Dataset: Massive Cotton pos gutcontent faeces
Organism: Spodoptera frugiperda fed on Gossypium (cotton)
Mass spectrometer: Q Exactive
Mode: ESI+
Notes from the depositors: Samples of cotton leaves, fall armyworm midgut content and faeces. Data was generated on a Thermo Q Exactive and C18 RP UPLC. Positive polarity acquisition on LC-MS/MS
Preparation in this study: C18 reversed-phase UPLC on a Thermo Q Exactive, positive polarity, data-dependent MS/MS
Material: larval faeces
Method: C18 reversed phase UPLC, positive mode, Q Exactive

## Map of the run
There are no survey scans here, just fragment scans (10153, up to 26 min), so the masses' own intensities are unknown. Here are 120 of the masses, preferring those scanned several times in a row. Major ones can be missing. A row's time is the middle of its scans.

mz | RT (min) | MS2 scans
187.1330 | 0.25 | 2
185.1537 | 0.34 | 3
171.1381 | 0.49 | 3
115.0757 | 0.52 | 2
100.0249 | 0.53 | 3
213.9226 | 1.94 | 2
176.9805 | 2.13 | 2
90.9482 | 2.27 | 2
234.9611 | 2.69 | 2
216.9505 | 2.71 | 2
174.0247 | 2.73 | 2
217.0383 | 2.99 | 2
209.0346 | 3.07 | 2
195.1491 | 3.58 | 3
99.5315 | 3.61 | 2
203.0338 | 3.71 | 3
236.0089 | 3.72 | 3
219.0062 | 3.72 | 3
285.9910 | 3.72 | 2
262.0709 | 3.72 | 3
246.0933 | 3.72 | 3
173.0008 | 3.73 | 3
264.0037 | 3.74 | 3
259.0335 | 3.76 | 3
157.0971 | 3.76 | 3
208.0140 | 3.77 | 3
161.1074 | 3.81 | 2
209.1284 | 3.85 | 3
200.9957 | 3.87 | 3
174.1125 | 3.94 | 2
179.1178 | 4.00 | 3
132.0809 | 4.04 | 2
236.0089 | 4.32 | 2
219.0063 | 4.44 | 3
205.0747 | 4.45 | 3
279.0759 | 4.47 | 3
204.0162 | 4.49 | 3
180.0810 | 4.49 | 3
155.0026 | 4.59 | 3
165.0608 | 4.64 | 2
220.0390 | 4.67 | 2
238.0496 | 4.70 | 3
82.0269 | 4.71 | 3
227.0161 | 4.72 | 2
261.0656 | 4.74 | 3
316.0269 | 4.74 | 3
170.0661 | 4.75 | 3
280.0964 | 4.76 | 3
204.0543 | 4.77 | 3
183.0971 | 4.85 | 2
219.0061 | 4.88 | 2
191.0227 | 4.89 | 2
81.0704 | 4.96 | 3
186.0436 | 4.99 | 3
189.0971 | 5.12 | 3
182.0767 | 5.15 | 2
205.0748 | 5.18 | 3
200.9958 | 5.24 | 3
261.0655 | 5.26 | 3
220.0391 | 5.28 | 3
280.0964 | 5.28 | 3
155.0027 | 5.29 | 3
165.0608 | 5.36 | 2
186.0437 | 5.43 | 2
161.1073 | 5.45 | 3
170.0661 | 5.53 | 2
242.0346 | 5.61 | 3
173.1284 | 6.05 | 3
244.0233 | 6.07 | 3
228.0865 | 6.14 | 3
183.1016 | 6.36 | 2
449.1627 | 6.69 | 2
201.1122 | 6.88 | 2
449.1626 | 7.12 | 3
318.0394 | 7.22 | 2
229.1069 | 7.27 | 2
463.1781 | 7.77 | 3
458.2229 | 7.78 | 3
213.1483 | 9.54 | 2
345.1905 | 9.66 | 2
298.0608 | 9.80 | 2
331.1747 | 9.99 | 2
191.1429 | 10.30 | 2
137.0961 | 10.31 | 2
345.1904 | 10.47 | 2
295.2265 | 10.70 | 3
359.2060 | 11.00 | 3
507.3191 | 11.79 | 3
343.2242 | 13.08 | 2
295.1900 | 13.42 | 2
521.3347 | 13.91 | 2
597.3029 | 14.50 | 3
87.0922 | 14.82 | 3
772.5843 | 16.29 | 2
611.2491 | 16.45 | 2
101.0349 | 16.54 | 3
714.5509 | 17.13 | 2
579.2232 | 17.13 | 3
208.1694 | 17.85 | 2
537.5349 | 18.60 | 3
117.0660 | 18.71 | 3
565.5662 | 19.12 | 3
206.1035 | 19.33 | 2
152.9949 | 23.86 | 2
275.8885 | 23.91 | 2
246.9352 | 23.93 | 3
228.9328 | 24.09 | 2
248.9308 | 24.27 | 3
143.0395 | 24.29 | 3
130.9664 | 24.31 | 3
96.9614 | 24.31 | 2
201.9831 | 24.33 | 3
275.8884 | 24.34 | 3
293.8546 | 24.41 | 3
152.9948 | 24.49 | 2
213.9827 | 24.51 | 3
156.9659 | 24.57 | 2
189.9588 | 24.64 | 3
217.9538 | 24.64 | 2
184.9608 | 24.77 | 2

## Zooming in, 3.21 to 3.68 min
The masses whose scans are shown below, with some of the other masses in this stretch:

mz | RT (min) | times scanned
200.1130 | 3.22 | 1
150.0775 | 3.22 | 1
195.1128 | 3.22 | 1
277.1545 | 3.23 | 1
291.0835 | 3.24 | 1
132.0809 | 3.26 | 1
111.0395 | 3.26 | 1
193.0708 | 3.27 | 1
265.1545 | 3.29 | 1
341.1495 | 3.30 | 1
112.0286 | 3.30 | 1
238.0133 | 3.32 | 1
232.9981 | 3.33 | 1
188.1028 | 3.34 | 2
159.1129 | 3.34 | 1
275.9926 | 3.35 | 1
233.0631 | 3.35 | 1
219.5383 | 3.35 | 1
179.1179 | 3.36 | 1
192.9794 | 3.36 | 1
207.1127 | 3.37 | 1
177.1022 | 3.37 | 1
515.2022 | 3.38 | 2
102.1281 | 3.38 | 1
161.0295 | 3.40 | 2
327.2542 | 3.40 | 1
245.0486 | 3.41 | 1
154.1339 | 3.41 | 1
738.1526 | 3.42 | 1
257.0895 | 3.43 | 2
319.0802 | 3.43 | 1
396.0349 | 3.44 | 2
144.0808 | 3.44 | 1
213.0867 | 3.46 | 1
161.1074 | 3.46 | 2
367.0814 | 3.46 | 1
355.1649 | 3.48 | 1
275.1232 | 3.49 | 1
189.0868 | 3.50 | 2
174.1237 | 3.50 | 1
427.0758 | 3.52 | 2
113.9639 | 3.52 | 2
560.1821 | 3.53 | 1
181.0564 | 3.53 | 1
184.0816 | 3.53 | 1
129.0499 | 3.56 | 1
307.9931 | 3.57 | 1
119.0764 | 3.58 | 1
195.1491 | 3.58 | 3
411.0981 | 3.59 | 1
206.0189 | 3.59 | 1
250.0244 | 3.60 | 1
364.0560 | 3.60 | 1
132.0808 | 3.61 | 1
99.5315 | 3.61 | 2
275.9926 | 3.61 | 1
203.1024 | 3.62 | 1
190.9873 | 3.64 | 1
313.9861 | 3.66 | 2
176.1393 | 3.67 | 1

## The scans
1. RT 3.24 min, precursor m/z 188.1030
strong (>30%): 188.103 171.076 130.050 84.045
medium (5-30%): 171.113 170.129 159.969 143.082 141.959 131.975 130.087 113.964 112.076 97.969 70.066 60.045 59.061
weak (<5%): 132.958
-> C7H14N3O3+; most likely C7H13N3O3 as [M+H]+. No structure assigned. Class: Carboxylic acids and derivatives.
Assigned peaks:
  m/z 59.061 C2H7N2+
  m/z 60.045 C2H6NO+
  m/z 70.066 C4H8N+
  m/z 84.045 C4H6NO+
  m/z 112.076 C6H10NO+ loss of CH4N2O2
  m/z 130.050 C5H8NO3+ loss of C2H6N2
  m/z 130.087 C6H12NO2+ loss of CH2N2O
  m/z 143.082 C6H11N2O2+ loss of CH3NO
  m/z 171.076 C7H11N2O3+ loss of NH3
  m/z 188.103 C7H14N3O3+ precursor
Chance of each structure for C7H13N3O3 [M+H]+:
  CC(=N)NC(=O)CCC(N)C(=O)O (in silico) (0.13)
  CC(=O)NC(CCC(=N)N)C(=O)O (in silico) (0.05)
  5-amino-2-(1-aminoethylideneamino)-5-oxopentanoic acid, CC(N)=NC(CCC(N)=O)C(=O)O (0.05)
  none of these (0.77)

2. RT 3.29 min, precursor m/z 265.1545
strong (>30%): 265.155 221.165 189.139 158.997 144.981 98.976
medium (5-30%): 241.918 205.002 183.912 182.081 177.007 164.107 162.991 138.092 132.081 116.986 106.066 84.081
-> C14H21N2O3+; most likely C14H20N2O3 as [M+H]+. No structure assigned.

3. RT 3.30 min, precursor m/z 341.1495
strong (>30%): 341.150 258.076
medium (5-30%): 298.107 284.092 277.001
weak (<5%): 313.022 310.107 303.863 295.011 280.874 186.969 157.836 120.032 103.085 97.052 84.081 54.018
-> C19H21N2O4+; most likely C19H20N2O4 as [M+H]+. No structure assigned.
Assigned peaks:
  m/z 84.081 C5H10N+
  m/z 258.076 C14H12NO4+ loss of C5H9N
  m/z 284.092 C16H14NO4+ loss of C3H7N
  m/z 341.150 C19H21N2O4+ precursor

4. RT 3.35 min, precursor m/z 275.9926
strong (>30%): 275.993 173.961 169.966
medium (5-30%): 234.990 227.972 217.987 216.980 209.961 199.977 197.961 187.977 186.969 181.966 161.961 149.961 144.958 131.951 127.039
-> Likely inorganic or metal-containing ion.

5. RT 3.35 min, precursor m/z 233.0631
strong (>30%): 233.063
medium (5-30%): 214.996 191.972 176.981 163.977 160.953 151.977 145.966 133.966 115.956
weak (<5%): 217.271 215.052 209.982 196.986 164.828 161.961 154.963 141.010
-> Ion formula probably C7H14NaO7+. Another ion of the same compound would help confirm this.

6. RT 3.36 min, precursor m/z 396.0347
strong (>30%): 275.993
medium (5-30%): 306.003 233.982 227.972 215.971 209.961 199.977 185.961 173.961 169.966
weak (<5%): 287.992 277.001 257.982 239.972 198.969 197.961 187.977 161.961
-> Likely inorganic or metal-containing ion.

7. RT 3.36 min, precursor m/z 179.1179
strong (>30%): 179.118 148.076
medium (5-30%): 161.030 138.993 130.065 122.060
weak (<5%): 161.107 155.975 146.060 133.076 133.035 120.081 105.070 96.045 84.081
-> The ion is C10H15N2O+. Class: Pyridines and derivatives.
Assigned peaks:
  m/z 84.081 C5H10N+ loss of C5H5NO
  m/z 120.081 C8H10N+ loss of C2H5NO
  m/z 122.060 C7H8NO+ loss of C3H7N
  m/z 130.065 C9H8N+
  m/z 148.076 C9H10NO+ loss of CH5N
  m/z 161.107 C10H13N2+ loss of H2O
  m/z 179.118 C10H15N2O+ precursor

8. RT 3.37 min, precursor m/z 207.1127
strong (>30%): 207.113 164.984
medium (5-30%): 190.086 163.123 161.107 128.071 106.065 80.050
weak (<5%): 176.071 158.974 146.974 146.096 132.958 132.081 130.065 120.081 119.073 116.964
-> The ion is C11H15N2O2+. Class: Carboxylic acids and derivatives.
Assigned peaks:
  m/z 80.050 C5H6N+
  m/z 106.065 C7H8N+
  m/z 119.073 C8H9N+•
  m/z 120.081 C8H10N+ loss of C3H5NO2
  m/z 128.071 C6H10NO2+ loss of C5H5N
  m/z 130.065 C9H8N+ loss of C2H7NO2
  m/z 132.081 C9H10N+ loss of C2H5NO2
  m/z 146.096 C10H12N+ loss of CH3NO2
  m/z 161.107 C10H13N2+ loss of CH2O2
  m/z 163.123 C10H15N2+ loss of CO2
  m/z 176.071 C10H10NO2+ loss of CH5N
  m/z 190.086 C11H12NO2+ loss of NH3
  m/z 207.113 C11H15N2O2+ precursor

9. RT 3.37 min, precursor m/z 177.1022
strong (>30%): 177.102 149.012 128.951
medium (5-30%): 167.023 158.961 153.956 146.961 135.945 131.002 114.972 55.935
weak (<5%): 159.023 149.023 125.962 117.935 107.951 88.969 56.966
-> Ion formula probably C10H13N2O+. Another ion of the same compound would help confirm this. Some main peaks are unassigned, so the spectrum may be mixed.

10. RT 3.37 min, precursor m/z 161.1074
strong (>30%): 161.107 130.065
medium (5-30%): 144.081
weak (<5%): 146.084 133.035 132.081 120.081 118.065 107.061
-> The ion is C10H13N2+. May be an in-source fragment.
Assigned peaks:
  m/z 107.061 C6H7N2+ loss of C4H6
  m/z 118.065 C8H8N+ loss of C2H5N
  m/z 130.065 C9H8N+ loss of CH5N
  m/z 132.081 C9H10N+ loss of CH3N
  m/z 144.081 C10H10N+ loss of NH3
  m/z 161.107 C10H13N2+ precursor

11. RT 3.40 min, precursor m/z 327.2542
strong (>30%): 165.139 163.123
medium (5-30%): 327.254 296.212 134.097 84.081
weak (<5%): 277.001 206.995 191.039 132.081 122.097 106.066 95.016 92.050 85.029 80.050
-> Ion formula probably C20H31N4+.
Assigned peaks:
  m/z 84.081 C5H10N+
  m/z 106.066 C7H8N+
  m/z 134.097 C9H12N+
  m/z 163.123 C10H15N2+
  m/z 165.139 C10H17N2+
  m/z 296.212 C19H26N3+ loss of CH5N
  m/z 327.254 C20H31N4+ precursor

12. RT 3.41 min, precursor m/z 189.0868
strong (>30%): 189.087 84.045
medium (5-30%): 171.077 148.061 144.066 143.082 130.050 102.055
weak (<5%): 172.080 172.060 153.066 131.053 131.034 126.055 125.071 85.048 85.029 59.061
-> C7H13N2O4+; most likely C7H12N2O4 as [M+H]+. No structure assigned.
Assigned peaks:
  m/z 59.061 C2H7N2+
  m/z 84.045 C4H6NO+
  m/z 85.029 C4H5O2+
  m/z 102.055 C4H8NO2+ loss of C3H5NO2
  m/z 125.071 C6H9N2O+ loss of CH2O2 + H2O
  m/z 126.055 C6H8NO2+ loss of CH5NO2
  m/z 130.050 C5H8NO3+ loss of C2H5NO
  m/z 131.034 C5H7O4+ loss of C2H6N2
  m/z 143.082 C6H11N2O2+ loss of CH2O2
  m/z 144.066 C6H10NO3+ loss of CH3NO
  m/z 148.061 C5H10NO4+ loss of C2H3N
  m/z 153.066 C7H9N2O2+ loss of 2 H2O
  m/z 171.077 C7H11N2O3+ loss of H2O
  m/z 189.087 C7H13N2O4+ precursor
Chance of each structure for C7H12N2O4 [M+H]+:
  2-(1-aminoethylideneamino)pentanedioic acid, CC(N)=NC(CCC(=O)O)C(=O)O (0.44)
  2-(ethyldiazenyl)pentanedioic acid, CCN=NC(CCC(=O)O)C(=O)O (0.06)
  2-(methyliminomethylamino)pentanedioic acid, CN=CNC(CCC(=O)O)C(=O)O (0.05)
  none of these (0.45)

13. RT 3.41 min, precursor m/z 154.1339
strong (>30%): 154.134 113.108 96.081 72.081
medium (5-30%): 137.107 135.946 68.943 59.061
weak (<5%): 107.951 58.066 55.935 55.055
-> The ion is C8H16N3+.
Assigned peaks:
  m/z 55.055 C4H7+ loss of C4H9N3
  m/z 59.061 C2H7N2+ loss of C6H9N
  m/z 72.081 C4H10N+ loss of C4H6N2
  m/z 96.081 C6H10N+ loss of C2H6N2
  m/z 113.108 C6H13N2+ loss of C2H3N
  m/z 137.107 C8H13N2+ loss of NH3
  m/z 154.134 C8H16N3+ precursor

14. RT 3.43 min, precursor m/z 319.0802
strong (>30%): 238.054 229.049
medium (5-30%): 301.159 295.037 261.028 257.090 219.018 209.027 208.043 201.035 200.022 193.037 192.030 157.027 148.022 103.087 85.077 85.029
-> Precursor loses C6H10O5 to 157.027. By mass alone: 103.087 C4H11N2O+, 85.077 C4H9N2+, 85.029 C4H5O2+.

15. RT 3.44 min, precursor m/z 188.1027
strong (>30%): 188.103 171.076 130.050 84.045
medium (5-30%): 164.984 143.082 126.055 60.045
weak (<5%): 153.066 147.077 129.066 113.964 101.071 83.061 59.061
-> C7H14N3O3+; most likely C7H13N3O3 as [M+H]+. No structure assigned.
Assigned peaks:
  m/z 59.061 C2H7N2+
  m/z 60.045 C2H6NO+
  m/z 83.061 C4H7N2+
  m/z 84.045 C4H6NO+
  m/z 101.071 C4H9N2O+ loss of C3H5NO2
  m/z 126.055 C6H8NO2+ loss of CH6N2O
  m/z 130.050 C5H8NO3+ loss of C2H6N2
  m/z 143.082 C6H11N2O2+ loss of CH3NO
  m/z 171.076 C7H11N2O3+ loss of NH3
  m/z 188.103 C7H14N3O3+ precursor
Chance of each structure for C7H13N3O3 [M+H]+:
  CC(=N)NC(=O)CCC(N)C(=O)O (in silico) (0.13)
  CC(=O)NC(CCC(=N)N)C(=O)O (in silico) (0.05)
  5-amino-2-(1-aminoethylideneamino)-5-oxopentanoic acid, CC(N)=NC(CCC(N)=O)C(=O)O (0.05)
  none of these (0.77)

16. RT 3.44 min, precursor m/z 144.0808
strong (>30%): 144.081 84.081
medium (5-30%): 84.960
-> Ion formula probably C10H10N+.

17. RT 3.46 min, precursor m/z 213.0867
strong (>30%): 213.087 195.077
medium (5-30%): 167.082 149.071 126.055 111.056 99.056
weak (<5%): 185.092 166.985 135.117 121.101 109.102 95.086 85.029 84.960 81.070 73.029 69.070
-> C9H13N2O4+; most likely C9H12N2O4 as [M+H]+. No structure assigned.
Assigned peaks:
  m/z 85.029 C4H5O2+
  m/z 99.056 C4H7N2O+
  m/z 111.056 C5H7N2O+
  m/z 126.055 C6H8NO2+ loss of C3H5NO2
  m/z 149.071 C8H9N2O+ loss of CH2O2 + H2O
  m/z 167.082 C8H11N2O2+ loss of CH2O2
  m/z 185.092 C8H13N2O3+ loss of CO
  m/z 195.077 C9H11N2O3+ loss of H2O
  m/z 213.087 C9H13N2O4+ precursor
Chance of each structure for C9H12N2O4 [M+H]+:
  O=C(O)C1CC(O)CN1Cc1ccno1 (0.08)
  2-(1H-pyrrol-2-ylamino)pentanedioic acid, O=C(O)CCC(Nc1ccc[nH]1)C(=O)O (0.05)
  none of these (0.87)

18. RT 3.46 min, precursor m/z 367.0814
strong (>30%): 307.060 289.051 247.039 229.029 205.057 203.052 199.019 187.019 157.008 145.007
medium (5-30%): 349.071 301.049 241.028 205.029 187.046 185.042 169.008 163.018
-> Precursor loses C6H10O5 to 205.029, C6H12O6 to 187.019.

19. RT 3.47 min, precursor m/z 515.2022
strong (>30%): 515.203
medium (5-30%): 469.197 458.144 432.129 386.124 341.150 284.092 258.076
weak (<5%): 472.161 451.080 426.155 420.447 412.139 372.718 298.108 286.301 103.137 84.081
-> Precursor loses CH2O2 to 469.197. Formula candidates: C26H31N2O9+, score 0.90. Under C26H31N2O9+: assigned ions: 472.161 C24H26NO9+, 469.197 C25H29N2O7+, 432.129 C21H22NO9+, 426.155 C23H24NO7+, 412.139 C22H22NO7+, 386.124 C20H20NO7+, 341.150 C19H21N2O4+, 298.108 C17H16NO4+, 284.092 C16H14NO4+, 258.076 C14H12NO4+, 84.081 C5H10N+.

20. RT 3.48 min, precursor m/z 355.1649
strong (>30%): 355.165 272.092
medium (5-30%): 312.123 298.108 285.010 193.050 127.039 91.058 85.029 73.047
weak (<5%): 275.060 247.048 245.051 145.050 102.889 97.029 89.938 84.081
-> C20H23N2O4+; most likely C20H22N2O4 as [M+H]+. No structure assigned.
Assigned peaks:
  m/z 84.081 C5H10N+
  m/z 85.029 C4H5O2+
  m/z 97.029 C5H5O2+
  m/z 127.039 C6H7O3+
  m/z 193.050 C10H9O4+
  m/z 272.092 C15H14NO4+ loss of C5H9N
  m/z 298.108 C17H16NO4+ loss of C3H7N
  m/z 355.165 C20H23N2O4+ precursor

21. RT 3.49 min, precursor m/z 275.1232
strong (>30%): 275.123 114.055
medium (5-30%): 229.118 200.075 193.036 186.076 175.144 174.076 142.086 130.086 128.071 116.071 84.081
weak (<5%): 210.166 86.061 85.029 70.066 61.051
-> C11H19N2O6+; most likely C11H18N2O6 as [M+H]+. No structure assigned. Class: Carboxylic acids and derivatives.
Assigned peaks:
  m/z 70.066 C4H8N+
  m/z 84.081 C5H10N+
  m/z 85.029 C4H5O2+
  m/z 86.061 C4H8NO+
  m/z 114.055 C5H8NO2+
  m/z 116.071 C5H10NO2+
  m/z 128.071 C6H10NO2+
  m/z 130.086 C6H12NO2+
  m/z 142.086 C7H12NO2+
  m/z 174.076 C7H12NO4+
  m/z 175.144 C8H19N2O2+ loss of C3O4
  m/z 186.076 C8H12NO4+ loss of C3H7NO2
  m/z 275.123 C11H19N2O6+ precursor

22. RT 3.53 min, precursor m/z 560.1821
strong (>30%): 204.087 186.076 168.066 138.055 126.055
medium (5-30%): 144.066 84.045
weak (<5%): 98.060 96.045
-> The ion is C20H34NO17+. Class: Organooxygen compounds.
Assigned peaks:
  m/z 84.045 C4H6NO+
  m/z 98.060 C5H8NO+
  m/z 126.055 C6H8NO2+
  m/z 138.055 C7H8NO2+
  m/z 144.066 C6H10NO3+
  m/z 168.066 C8H10NO3+
  m/z 186.076 C8H12NO4+
  m/z 204.087 C8H14NO5+

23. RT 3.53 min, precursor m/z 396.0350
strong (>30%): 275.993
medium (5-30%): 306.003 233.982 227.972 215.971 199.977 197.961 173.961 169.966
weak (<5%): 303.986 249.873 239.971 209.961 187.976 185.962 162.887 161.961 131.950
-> Likely inorganic or metal-containing ion.

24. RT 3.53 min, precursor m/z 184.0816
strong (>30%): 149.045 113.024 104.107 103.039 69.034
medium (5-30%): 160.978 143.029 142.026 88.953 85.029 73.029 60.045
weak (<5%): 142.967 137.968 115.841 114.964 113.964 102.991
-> C5H14NO6+; most likely C5H10O6 as [M+NH4]+. No structure assigned. Class: Organooxygen compounds.
Assigned peaks:
  m/z 69.034 C4H5O+
  m/z 73.029 C3H5O2+
  m/z 85.029 C4H5O2+
  m/z 103.039 C4H7O3+
  m/z 113.024 C5H5O3+
  m/z 149.045 C5H9O5+ loss of H2O + NH3
Chance of each structure for C5H10O6 [M+NH4]+:
  Xylonic acid, O=C(O)C(O)C(O)C(O)CO (0.44)
  none of these (0.56)

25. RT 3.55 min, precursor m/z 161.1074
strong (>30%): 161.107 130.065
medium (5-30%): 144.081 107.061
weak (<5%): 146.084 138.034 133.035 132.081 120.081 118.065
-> C10H13N2+; most likely C10H12N2 as [M+H]+. No structure assigned.
Assigned peaks:
  m/z 107.061 C6H7N2+ loss of C4H6
  m/z 118.065 C8H8N+ loss of C2H5N
  m/z 130.065 C9H8N+ loss of CH5N
  m/z 132.081 C9H10N+ loss of CH3N
  m/z 144.081 C10H10N+ loss of NH3
  m/z 161.107 C10H13N2+ precursor
Chance of each structure for C10H12N2 [M+H]+:
  CNCc1c[nH]c2ccccc12 (0.20)
  Anatabine, C1=CCC(c2cccnc2)NC1 (0.07)
  3-(1-methyl-2,3-dihydropyrrol-5-yl)pyridine, CN1CCC=C1c1cccnc1 (0.05)
  none of these (0.68)

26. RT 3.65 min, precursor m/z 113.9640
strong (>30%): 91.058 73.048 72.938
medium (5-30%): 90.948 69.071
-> Probably not a sample metabolite as such: iron adduct ion, FeC2H4NO+. This scan alone may not settle the call.

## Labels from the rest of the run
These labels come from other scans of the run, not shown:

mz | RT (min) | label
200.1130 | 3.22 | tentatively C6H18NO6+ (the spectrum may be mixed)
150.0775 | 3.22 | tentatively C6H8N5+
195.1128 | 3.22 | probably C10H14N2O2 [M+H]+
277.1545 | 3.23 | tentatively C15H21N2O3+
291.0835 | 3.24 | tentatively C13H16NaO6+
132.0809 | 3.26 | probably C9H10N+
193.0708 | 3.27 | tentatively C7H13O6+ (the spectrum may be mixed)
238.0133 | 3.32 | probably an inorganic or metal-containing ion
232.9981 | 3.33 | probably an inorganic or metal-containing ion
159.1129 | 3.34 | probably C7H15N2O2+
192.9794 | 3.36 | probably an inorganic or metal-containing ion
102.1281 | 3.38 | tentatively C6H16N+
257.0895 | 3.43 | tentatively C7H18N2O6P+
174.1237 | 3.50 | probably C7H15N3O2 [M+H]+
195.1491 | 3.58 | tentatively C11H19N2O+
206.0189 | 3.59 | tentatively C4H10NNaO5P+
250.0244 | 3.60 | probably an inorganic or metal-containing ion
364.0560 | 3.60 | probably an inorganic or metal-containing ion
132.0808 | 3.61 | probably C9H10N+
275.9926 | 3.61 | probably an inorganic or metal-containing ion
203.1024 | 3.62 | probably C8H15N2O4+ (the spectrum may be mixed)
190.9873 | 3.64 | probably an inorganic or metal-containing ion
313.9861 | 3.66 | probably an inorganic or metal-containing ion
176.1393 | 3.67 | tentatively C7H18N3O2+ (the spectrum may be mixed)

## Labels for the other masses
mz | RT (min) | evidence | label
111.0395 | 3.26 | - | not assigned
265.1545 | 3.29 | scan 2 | probably C14H20N2O3 [M+H]+
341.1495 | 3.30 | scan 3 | probably C19H20N2O4 [M+H]+
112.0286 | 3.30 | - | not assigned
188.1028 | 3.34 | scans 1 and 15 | probably C7H13N3O3 [M+H]+
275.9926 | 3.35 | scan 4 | probably an inorganic or metal-containing ion
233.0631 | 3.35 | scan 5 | tentatively C7H14NaO7+
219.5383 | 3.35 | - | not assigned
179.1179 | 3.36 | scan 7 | C10H15N2O+
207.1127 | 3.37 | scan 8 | C11H15N2O2+
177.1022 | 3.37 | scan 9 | tentatively C10H13N2O+ (the spectrum may be mixed)
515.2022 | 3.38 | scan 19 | not assigned
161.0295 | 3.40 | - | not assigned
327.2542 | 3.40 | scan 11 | tentatively C20H31N4+
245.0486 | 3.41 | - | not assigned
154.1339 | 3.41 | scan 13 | C8H16N3+
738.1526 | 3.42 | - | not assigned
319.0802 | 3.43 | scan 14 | not assigned
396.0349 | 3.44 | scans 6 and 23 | probably an inorganic or metal-containing ion
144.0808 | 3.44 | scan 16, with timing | probably [M+H-NH3]+ of the molecule that gives 161.1074 (C10H12N2)
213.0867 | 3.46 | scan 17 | probably C9H12N2O4 [M+H]+
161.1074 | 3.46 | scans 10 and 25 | probably C10H12N2 [M+H]+
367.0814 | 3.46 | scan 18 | not assigned
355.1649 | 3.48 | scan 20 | probably C20H22N2O4 [M+H]+
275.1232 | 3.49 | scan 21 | probably C11H18N2O6 [M+H]+
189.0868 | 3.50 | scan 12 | probably C7H12N2O4 [M+H]+
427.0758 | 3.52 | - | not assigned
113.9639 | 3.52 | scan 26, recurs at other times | probably an iron adduct ion (perhaps background, or a peak's tail)
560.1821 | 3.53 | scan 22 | C20H34NO17+
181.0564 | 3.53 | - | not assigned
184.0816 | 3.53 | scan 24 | probably C5H10O6 [M+NH4]+
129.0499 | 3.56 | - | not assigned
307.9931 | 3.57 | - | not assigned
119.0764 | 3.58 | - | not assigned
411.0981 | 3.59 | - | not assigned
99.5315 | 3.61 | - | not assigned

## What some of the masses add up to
- At 3.46 min, 2 masses probably come from one molecule, C10H12N2: 161.1074 [M+H]+ and 144.0808 [M+H-NH3]+.